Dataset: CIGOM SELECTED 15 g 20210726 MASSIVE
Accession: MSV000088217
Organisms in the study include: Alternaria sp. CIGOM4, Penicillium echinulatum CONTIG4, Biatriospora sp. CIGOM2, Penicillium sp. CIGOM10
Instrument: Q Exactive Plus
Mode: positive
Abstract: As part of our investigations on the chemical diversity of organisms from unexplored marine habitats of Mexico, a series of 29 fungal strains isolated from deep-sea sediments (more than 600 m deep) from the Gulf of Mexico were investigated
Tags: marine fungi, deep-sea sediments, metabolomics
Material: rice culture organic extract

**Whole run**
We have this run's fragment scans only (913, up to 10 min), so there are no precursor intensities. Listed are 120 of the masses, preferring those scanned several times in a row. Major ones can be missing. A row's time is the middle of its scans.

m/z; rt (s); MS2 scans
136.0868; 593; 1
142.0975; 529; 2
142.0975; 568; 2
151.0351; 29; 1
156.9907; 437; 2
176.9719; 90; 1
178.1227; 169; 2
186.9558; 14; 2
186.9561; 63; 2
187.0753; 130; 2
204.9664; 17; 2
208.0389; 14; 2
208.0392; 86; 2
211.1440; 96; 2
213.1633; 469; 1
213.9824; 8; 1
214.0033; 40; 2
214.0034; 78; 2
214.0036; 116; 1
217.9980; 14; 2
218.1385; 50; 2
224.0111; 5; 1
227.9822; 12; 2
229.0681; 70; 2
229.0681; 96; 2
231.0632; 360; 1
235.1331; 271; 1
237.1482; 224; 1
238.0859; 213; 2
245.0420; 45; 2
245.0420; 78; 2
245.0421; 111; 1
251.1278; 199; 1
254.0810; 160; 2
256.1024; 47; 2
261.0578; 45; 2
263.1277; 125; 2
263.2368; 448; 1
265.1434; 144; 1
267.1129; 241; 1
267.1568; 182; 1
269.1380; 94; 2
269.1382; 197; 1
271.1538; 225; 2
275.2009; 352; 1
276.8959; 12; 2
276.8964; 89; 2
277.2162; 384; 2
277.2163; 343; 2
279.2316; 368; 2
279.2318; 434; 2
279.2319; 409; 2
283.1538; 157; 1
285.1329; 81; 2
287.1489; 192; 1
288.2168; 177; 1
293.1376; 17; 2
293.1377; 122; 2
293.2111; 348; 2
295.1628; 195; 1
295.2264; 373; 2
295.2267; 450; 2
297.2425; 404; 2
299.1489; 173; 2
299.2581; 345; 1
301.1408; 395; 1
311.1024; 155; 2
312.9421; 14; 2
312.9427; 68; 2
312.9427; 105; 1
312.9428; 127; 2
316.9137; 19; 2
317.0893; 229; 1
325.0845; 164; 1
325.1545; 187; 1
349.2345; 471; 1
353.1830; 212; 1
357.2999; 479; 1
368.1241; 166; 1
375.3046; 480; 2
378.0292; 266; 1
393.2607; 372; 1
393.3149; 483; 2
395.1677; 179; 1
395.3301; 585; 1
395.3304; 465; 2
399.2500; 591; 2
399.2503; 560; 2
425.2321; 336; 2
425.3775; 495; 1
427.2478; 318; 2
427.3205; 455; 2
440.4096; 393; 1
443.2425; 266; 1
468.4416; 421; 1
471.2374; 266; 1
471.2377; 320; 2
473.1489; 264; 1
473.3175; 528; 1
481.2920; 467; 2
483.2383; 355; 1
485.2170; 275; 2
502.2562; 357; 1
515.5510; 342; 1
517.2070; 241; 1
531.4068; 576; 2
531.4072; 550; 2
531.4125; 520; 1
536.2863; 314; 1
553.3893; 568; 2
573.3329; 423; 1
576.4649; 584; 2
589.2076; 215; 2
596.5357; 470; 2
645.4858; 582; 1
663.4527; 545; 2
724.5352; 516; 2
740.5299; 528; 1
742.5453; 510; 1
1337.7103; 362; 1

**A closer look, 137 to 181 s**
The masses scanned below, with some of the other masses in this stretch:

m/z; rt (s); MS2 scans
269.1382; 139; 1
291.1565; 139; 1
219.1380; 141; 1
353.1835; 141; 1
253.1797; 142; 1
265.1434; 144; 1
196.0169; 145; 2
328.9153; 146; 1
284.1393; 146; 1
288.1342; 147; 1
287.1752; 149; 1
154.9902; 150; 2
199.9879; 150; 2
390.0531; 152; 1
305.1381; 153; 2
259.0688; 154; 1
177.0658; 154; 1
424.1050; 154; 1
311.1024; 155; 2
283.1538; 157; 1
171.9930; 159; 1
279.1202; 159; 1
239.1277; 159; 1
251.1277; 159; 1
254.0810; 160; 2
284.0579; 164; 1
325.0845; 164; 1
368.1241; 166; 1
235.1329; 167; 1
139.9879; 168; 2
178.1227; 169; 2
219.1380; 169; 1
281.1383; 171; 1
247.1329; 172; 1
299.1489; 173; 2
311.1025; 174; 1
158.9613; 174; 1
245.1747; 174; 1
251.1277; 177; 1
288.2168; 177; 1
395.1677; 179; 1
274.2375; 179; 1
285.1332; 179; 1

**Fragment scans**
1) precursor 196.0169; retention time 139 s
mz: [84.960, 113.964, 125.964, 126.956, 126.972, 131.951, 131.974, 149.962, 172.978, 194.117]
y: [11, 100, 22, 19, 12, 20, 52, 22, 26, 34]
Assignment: Likely inorganic or metal-containing ion. (p = 0.80)

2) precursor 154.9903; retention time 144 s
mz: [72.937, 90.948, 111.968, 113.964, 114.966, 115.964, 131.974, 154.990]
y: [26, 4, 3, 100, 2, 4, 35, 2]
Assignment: Likely inorganic or metal-containing ion. (p = 0.80)

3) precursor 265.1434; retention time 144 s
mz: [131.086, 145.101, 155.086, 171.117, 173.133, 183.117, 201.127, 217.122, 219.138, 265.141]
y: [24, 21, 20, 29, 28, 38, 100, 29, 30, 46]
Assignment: Likely formula C15H20O4 ([M+H]+, ion C15H21O4+). (p = 0.91).
Assigned peaks: 131.086 C10H11+ | 145.101 C11H13+ | 155.086 C12H11+ | 171.117 C13H15+ | 173.133 C13H17+ | 183.117 C14H15+ | 201.127 C14H17O+ | 217.122 C14H17O2+ | 219.138 C14H19O2+ | 265.141 C15H21O4+ (precursor)

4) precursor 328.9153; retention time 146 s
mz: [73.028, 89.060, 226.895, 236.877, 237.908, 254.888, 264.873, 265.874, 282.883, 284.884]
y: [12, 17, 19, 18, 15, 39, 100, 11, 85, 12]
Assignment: Likely inorganic or metal-containing ion. (p = 0.80)

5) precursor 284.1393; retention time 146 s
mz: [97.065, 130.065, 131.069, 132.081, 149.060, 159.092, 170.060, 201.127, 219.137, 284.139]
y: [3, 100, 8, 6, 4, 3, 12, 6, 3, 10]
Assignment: [M+H]+ of C16H17N3O2. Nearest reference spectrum cyclo(L-Trp-L-Pro), O=C1NC(Cc2c[nH]c3ccccc23)C(=O)N2CCCC12; the fit is partial, so an isomer is as likely. Compound class: Organic acids and derivatives / Carboxylic acids and derivatives.
Assigned peaks: 130.065 C9H8N+ | 132.081 C9H10N+ | 159.092 C10H11N2+ | 170.060 C11H8NO+ | 284.139 C16H18N3O2+ (precursor)

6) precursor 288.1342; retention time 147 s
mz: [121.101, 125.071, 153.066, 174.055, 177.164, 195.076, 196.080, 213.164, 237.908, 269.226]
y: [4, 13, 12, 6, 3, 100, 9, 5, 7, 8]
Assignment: Ion formula C15H18N3O3+; adduct and structure open. (p = 1.00).
Assigned peaks: 125.071 C6H9N2O+ | 153.066 C7H9N2O2+ | 174.055 C10H8NO2+ | 195.076 C9H11N2O3+

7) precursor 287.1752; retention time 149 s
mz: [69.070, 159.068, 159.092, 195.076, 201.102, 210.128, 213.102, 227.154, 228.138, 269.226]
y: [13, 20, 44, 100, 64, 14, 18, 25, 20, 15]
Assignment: Ion formula probably C17H23N2O2+. (p = 0.55).
Assigned peaks: 69.070 C5H9+ | 159.068 C10H9NO+• | 159.092 C10H11N2+ | 201.102 C12H13N2O+ | 210.128 C15H16N+ | 213.102 C13H13N2O+ | 227.154 C15H19N2+ | 228.138 C15H18NO+

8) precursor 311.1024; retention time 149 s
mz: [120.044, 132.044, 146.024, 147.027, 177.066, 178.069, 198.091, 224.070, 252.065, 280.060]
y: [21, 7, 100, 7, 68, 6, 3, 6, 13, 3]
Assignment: C17H14N2O4, seen as [M+H]+. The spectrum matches Cyclopenol, CN1C(=O)c2ccccc2NC(=O)C12OC2c1cccc(O)c1 (MSI level 2). Belongs to Organoheterocyclic compounds / Benzodiazepines.
Assigned peaks: 120.044 C7H6NO+ | 132.044 C8H6NO+ | 177.066 C9H9N2O2+ | 198.091 C13H12NO+ | 224.070 C14H10NO2+ | 252.065 C15H10NO3+ | 280.060 C16H10NO4+

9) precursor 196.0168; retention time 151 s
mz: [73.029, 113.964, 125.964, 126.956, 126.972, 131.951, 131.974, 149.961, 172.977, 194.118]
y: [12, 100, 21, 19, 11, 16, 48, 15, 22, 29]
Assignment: Likely inorganic or metal-containing ion. (p = 0.80)

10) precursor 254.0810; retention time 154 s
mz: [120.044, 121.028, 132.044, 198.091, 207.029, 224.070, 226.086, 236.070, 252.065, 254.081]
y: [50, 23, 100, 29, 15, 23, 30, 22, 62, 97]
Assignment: Ion formula C15H12NO3+; adduct and structure open. (p = 0.99).
Assigned peaks: 120.044 C7H6NO+ | 121.028 C7H5O2+ | 132.044 C8H6NO+ | 198.091 C13H12NO+ | 224.070 C14H10NO2+ | 226.086 C14H12NO2+ | 236.070 C15H10NO2+ | 254.081 C15H12NO3+ (precursor)

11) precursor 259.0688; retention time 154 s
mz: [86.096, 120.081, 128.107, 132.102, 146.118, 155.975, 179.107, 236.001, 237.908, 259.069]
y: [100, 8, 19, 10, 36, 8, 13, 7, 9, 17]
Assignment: Low-mass fragments fit 120.081 C8H10N+. Formula: undetermined. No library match.

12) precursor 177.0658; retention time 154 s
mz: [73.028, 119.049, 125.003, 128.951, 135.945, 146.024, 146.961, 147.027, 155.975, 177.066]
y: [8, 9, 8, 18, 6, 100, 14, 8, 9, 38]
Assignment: Likely formula C9H8N2O2 ([M+H]+, ion C9H9N2O2+). (p = 0.81).
Chance of each structure for C9H8N2O2 [M+H]+: 3-methyl-1H-quinazoline-2,4-dione, Cn1c(=O)[nH]c2ccccc2c1=O, p=31% | none of these, p=69%
Assigned peaks: 73.028 C3H5O2+ | 119.049 C8H7O+ | 177.066 C9H9N2O2+ (precursor)

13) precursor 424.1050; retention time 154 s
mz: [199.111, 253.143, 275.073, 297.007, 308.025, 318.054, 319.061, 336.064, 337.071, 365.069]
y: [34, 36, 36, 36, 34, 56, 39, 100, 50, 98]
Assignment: Formula: undetermined. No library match.

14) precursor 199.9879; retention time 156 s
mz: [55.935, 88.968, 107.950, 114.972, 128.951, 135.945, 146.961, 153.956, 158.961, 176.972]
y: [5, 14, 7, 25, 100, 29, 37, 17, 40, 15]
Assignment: Likely inorganic or metal-containing ion. (p = 0.80)

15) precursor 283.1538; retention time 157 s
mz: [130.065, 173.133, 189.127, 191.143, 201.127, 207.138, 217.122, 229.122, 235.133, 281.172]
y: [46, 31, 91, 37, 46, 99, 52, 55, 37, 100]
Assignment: Likely formula C15H22O5 ([M+H]+, ion C15H23O5+). (p = 0.93).
Assigned peaks: 173.133 C13H17+ | 189.127 C13H17O+ | 191.143 C13H19O+ | 201.127 C14H17O+ | 207.138 C13H19O2+ | 217.122 C14H17O2+ | 229.122 C15H17O2+ | 235.133 C14H19O3+

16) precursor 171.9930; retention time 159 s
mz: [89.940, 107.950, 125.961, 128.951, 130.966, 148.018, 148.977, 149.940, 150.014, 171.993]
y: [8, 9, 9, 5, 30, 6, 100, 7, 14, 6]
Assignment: Likely inorganic or metal-containing ion. (p = 0.80)

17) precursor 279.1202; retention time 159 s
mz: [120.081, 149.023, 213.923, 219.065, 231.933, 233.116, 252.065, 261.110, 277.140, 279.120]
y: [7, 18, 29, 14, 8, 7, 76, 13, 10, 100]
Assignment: Neutral losses: H2O to 261.110. Low-mass fragments fit 120.081 C8H10N+. Formula: undetermined. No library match.

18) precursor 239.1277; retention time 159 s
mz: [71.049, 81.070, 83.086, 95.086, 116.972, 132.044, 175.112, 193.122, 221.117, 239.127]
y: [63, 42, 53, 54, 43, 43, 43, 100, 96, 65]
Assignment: Likely formula C13H18O4 ([M+H]+, ion C13H19O4+). (p = 0.82).
Assigned peaks: 71.049 C4H7O+ | 81.070 C6H9+ | 83.086 C6H11+ | 95.086 C7H11+ | 175.112 C12H15O+ | 193.122 C12H17O2+ | 221.117 C13H17O3+ | 239.127 C13H19O4+ (precursor)

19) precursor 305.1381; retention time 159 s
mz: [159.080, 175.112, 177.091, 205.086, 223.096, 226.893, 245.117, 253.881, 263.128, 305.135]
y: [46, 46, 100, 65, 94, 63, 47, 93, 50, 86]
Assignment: Neutral losses: C2H2O to 263.128, C2H4O2 to 245.117, C6H10O4 to 159.080. Formula: undetermined. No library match.

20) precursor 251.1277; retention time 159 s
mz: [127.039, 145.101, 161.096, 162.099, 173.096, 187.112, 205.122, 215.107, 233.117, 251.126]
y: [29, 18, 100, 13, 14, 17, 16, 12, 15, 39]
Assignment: Likely formula C14H18O4 ([M+H]+, ion C14H19O4+). (p = 0.76).
Assigned peaks: 127.039 C6H7O3+ | 145.101 C11H13+ | 161.096 C11H13O+ | 173.096 C12H13O+ | 187.112 C13H15O+ | 205.122 C13H17O2+ | 215.107 C14H15O2+ | 233.117 C14H17O3+ | 251.126 C14H19O4+ (precursor)

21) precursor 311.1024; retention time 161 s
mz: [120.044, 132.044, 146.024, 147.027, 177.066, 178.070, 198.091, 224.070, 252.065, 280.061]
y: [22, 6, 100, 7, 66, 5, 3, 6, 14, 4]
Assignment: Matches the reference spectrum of Cyclopenol. Formula C17H14N2O4, ion [M+H]+, structure CN1C(=O)c2ccccc2NC(=O)C12OC2c1cccc(O)c1. Compound class: Organoheterocyclic compounds > Benzodiazepines.
Assigned peaks: 120.044 C7H6NO+ | 132.044 C8H6NO+ | 177.066 C9H9N2O2+ | 198.091 C13H12NO+ | 224.070 C14H10NO2+ | 252.065 C15H10NO3+ | 280.061 C16H10NO4+

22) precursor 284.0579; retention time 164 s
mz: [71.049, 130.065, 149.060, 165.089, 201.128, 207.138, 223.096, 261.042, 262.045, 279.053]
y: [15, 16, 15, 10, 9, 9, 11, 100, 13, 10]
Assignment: Low-mass fragments fit 130.065 C9H8N+, 71.049 C4H7O+. Often a marker: 130.065 (indole methylene); isomers are possible. Formula: undetermined. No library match.

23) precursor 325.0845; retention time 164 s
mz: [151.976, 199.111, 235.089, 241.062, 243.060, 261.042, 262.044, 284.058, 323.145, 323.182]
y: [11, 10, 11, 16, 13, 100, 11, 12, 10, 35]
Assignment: Formula: undetermined. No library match.

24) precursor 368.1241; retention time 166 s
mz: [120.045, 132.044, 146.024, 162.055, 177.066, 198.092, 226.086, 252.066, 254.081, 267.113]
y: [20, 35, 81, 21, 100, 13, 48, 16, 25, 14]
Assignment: Likely formula C19H17N3O5 ([M+H]+, ion C19H18N3O5+). (p = 0.82).
Assigned peaks: 120.045 C7H6NO+ | 132.044 C8H6NO+ | 162.055 C9H8NO2+ | 177.066 C9H9N2O2+ | 198.092 C13H12NO+ | 226.086 C14H12NO2+ | 252.066 C15H10NO3+ | 254.081 C15H12NO3+ | 267.113 C16H15N2O2+

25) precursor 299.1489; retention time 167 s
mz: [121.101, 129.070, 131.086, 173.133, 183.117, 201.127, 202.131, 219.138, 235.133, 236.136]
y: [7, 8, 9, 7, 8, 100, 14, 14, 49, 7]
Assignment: Likely formula C15H22O6 ([M+H]+, ion C15H23O6+). (p = 0.93).
Assigned peaks: 121.101 C9H13+ | 129.070 C10H9+ | 131.086 C10H11+ | 173.133 C13H17+ | 183.117 C14H15+ | 201.127 C14H17O+ | 219.138 C14H19O2+ | 235.133 C14H19O3+

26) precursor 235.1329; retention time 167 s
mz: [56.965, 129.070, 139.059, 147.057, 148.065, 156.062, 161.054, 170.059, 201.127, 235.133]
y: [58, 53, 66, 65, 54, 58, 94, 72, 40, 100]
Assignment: Ion formula probably C14H19O3+.

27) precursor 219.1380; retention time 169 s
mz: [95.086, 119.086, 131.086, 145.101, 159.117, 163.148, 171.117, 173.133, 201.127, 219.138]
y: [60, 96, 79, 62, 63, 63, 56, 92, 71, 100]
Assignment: Ion formula C14H19O2+; adduct and structure open. (p = 0.99).
Assigned peaks: 95.086 C7H11+ | 119.086 C9H11+ | 131.086 C10H11+ | 145.101 C11H13+ | 159.117 C12H15+ | 163.148 C12H19+ | 171.117 C13H15+ | 173.133 C13H17+ | 201.127 C14H17O+ | 219.138 C14H19O2+ (precursor)

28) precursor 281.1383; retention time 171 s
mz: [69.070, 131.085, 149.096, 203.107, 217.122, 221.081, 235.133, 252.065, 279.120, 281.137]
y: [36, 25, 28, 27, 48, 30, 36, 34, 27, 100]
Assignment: Neutral losses: CH2O2 to 235.133, CH2O2 + H2O to 217.122, C5H8O4 to 149.096. Formula candidates: C15H21O5+ 0.87. The first would be C15H20O5 as [M+H]+. Under C15H21O5+: assigned product ions: 235.133 C14H19O3+, 221.081 C12H13O4+, 217.122 C14H17O2+, 203.107 C13H15O2+, 149.096 C10H13O+, 131.085 C10H11+, 69.070 C5H9+. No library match.

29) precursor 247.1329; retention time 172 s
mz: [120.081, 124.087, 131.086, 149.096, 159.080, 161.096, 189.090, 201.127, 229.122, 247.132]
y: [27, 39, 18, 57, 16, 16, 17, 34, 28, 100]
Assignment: Neutral losses: H2O to 229.122, CH2O2 to 201.127. Low-mass fragments fit 149.096 C10H13O+, 131.086 C10H11+, 124.087 C6H10N3+. Formula: undetermined. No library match.

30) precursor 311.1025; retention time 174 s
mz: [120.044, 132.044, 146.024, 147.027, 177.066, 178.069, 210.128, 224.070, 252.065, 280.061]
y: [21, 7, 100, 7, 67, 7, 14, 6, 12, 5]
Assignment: Cyclopenol, C17H14N2O4, [M+H]+, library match (level 2). SMILES CN1C(=O)c2ccccc2NC(=O)C12OC2c1cccc(O)c1. (Organoheterocyclic compounds > Benzodiazepines).
Assigned peaks: 120.044 C7H6NO+ | 132.044 C8H6NO+ | 177.066 C9H9N2O2+ | 224.070 C14H10NO2+ | 252.065 C15H10NO3+ | 280.061 C16H10NO4+

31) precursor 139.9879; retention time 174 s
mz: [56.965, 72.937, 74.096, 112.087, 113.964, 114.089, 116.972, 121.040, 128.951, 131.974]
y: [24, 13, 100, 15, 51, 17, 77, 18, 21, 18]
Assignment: Likely inorganic or metal-containing ion. (p = 0.80)

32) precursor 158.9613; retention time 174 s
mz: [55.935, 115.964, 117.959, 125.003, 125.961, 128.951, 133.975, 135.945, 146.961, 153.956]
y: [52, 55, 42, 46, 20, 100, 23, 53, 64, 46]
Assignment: Likely salt cluster ion. (p = 0.80)

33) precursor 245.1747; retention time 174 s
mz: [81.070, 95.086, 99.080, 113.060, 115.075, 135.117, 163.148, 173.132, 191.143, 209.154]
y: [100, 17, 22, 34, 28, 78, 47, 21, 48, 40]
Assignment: Neutral losses: 2 H2O to 209.154, 3 H2O to 191.143. Low-mass fragments fit 115.075 C6H11O2+, 113.060 C6H9O2+, 99.080 C6H11O+, 95.086 C7H11+, 81.070 C6H9+. Formula: undetermined. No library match.

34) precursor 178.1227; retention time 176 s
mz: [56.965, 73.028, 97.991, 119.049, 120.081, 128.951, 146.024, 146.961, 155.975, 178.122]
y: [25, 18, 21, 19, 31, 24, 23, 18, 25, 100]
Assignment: Likely formula C11H15NO ([M+H]+, ion C11H16NO+).

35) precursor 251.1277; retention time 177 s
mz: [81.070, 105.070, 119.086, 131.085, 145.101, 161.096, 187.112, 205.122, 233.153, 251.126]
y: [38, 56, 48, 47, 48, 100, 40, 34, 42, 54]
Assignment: Likely formula C14H18O4 ([M+H]+, ion C14H19O4+). (p = 0.75).
Assigned peaks: 81.070 C6H9+ | 105.070 C8H9+ | 119.086 C9H11+ | 131.085 C10H11+ | 145.101 C11H13+ | 161.096 C11H13O+ | 187.112 C13H15O+ | 205.122 C13H17O2+ | 251.126 C14H19O4+ (precursor)

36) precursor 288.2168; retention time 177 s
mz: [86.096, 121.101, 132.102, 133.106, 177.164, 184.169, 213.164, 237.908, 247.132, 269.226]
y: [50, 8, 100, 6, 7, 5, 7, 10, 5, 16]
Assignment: Ion formula C15H30NO4+; adduct and structure open. (p = 0.99). Likely class: Carboxylic acids and derivatives.
Assigned peaks: 86.096 C5H12N+ | 121.101 C9H13+ | 132.102 C6H14NO2+ | 177.164 C13H21+ | 184.169 C11H22NO+

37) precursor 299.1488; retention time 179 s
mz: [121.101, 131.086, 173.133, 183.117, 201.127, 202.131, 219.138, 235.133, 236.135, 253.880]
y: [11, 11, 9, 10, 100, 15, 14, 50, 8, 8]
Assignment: Likely formula C15H22O6 ([M+H]+, ion C15H23O6+). (p = 0.92).
Assigned peaks: 121.101 C9H13+ | 131.086 C10H11+ | 173.133 C13H17+ | 183.117 C14H15+ | 201.127 C14H17O+ | 219.138 C14H19O2+ | 235.133 C14H19O3+

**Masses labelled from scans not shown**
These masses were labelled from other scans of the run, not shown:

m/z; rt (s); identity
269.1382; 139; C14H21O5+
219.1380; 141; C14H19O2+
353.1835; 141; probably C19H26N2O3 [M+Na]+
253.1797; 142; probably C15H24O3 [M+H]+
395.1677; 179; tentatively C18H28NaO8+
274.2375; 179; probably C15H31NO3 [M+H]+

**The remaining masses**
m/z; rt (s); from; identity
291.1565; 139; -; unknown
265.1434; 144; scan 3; probably C15H20O4 [M+H]+
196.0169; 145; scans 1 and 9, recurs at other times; probably an inorganic or metal-containing ion (perhaps background, or a peak's tail)
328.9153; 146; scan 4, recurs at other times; probably an inorganic or metal-containing ion (perhaps background, or a peak's tail)
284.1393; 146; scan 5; tentatively cyclo(L-Trp-L-Pro) or an isomer, C16H17N3O2 [M+H]+
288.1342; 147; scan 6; C15H18N3O3+
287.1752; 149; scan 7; tentatively C17H23N2O2+
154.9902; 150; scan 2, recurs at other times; probably an inorganic or metal-containing ion (perhaps background, or a peak's tail)
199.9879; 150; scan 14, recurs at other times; probably an inorganic or metal-containing ion (perhaps background, or a peak's tail)
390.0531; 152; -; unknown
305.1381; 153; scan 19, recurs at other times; unknown (perhaps background, or a peak's tail)
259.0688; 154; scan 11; unknown
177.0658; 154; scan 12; probably C9H8N2O2 [M+H]+
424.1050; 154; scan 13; unknown
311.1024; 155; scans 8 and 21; putatively Cyclopenol, C17H14N2O4 [M+H]+
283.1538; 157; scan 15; probably C15H22O5 [M+H]+
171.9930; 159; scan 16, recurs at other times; probably an inorganic or metal-containing ion (perhaps background, or a peak's tail)
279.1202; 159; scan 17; unknown
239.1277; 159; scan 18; probably C13H18O4 [M+H]+
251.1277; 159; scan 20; probably C14H18O4 [M+H]+
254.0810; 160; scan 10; C15H12NO3+
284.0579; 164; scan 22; unknown
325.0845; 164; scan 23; unknown
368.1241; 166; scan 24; probably C19H17N3O5 [M+H]+
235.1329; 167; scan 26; tentatively C14H19O3+
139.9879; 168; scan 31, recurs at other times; probably an inorganic or metal-containing ion (perhaps background, or a peak's tail)
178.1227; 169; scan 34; probably C11H15NO [M+H]+
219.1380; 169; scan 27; C14H19O2+
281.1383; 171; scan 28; unknown
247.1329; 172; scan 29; unknown
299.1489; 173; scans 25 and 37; probably C15H22O6 [M+H]+
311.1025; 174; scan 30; putatively Cyclopenol, C17H14N2O4 [M+H]+
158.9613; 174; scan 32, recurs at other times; probably a salt cluster ion (perhaps background, or a peak's tail)
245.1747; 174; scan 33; unknown
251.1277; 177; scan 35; probably C14H18O4 [M+H]+
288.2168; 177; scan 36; C15H30NO4+
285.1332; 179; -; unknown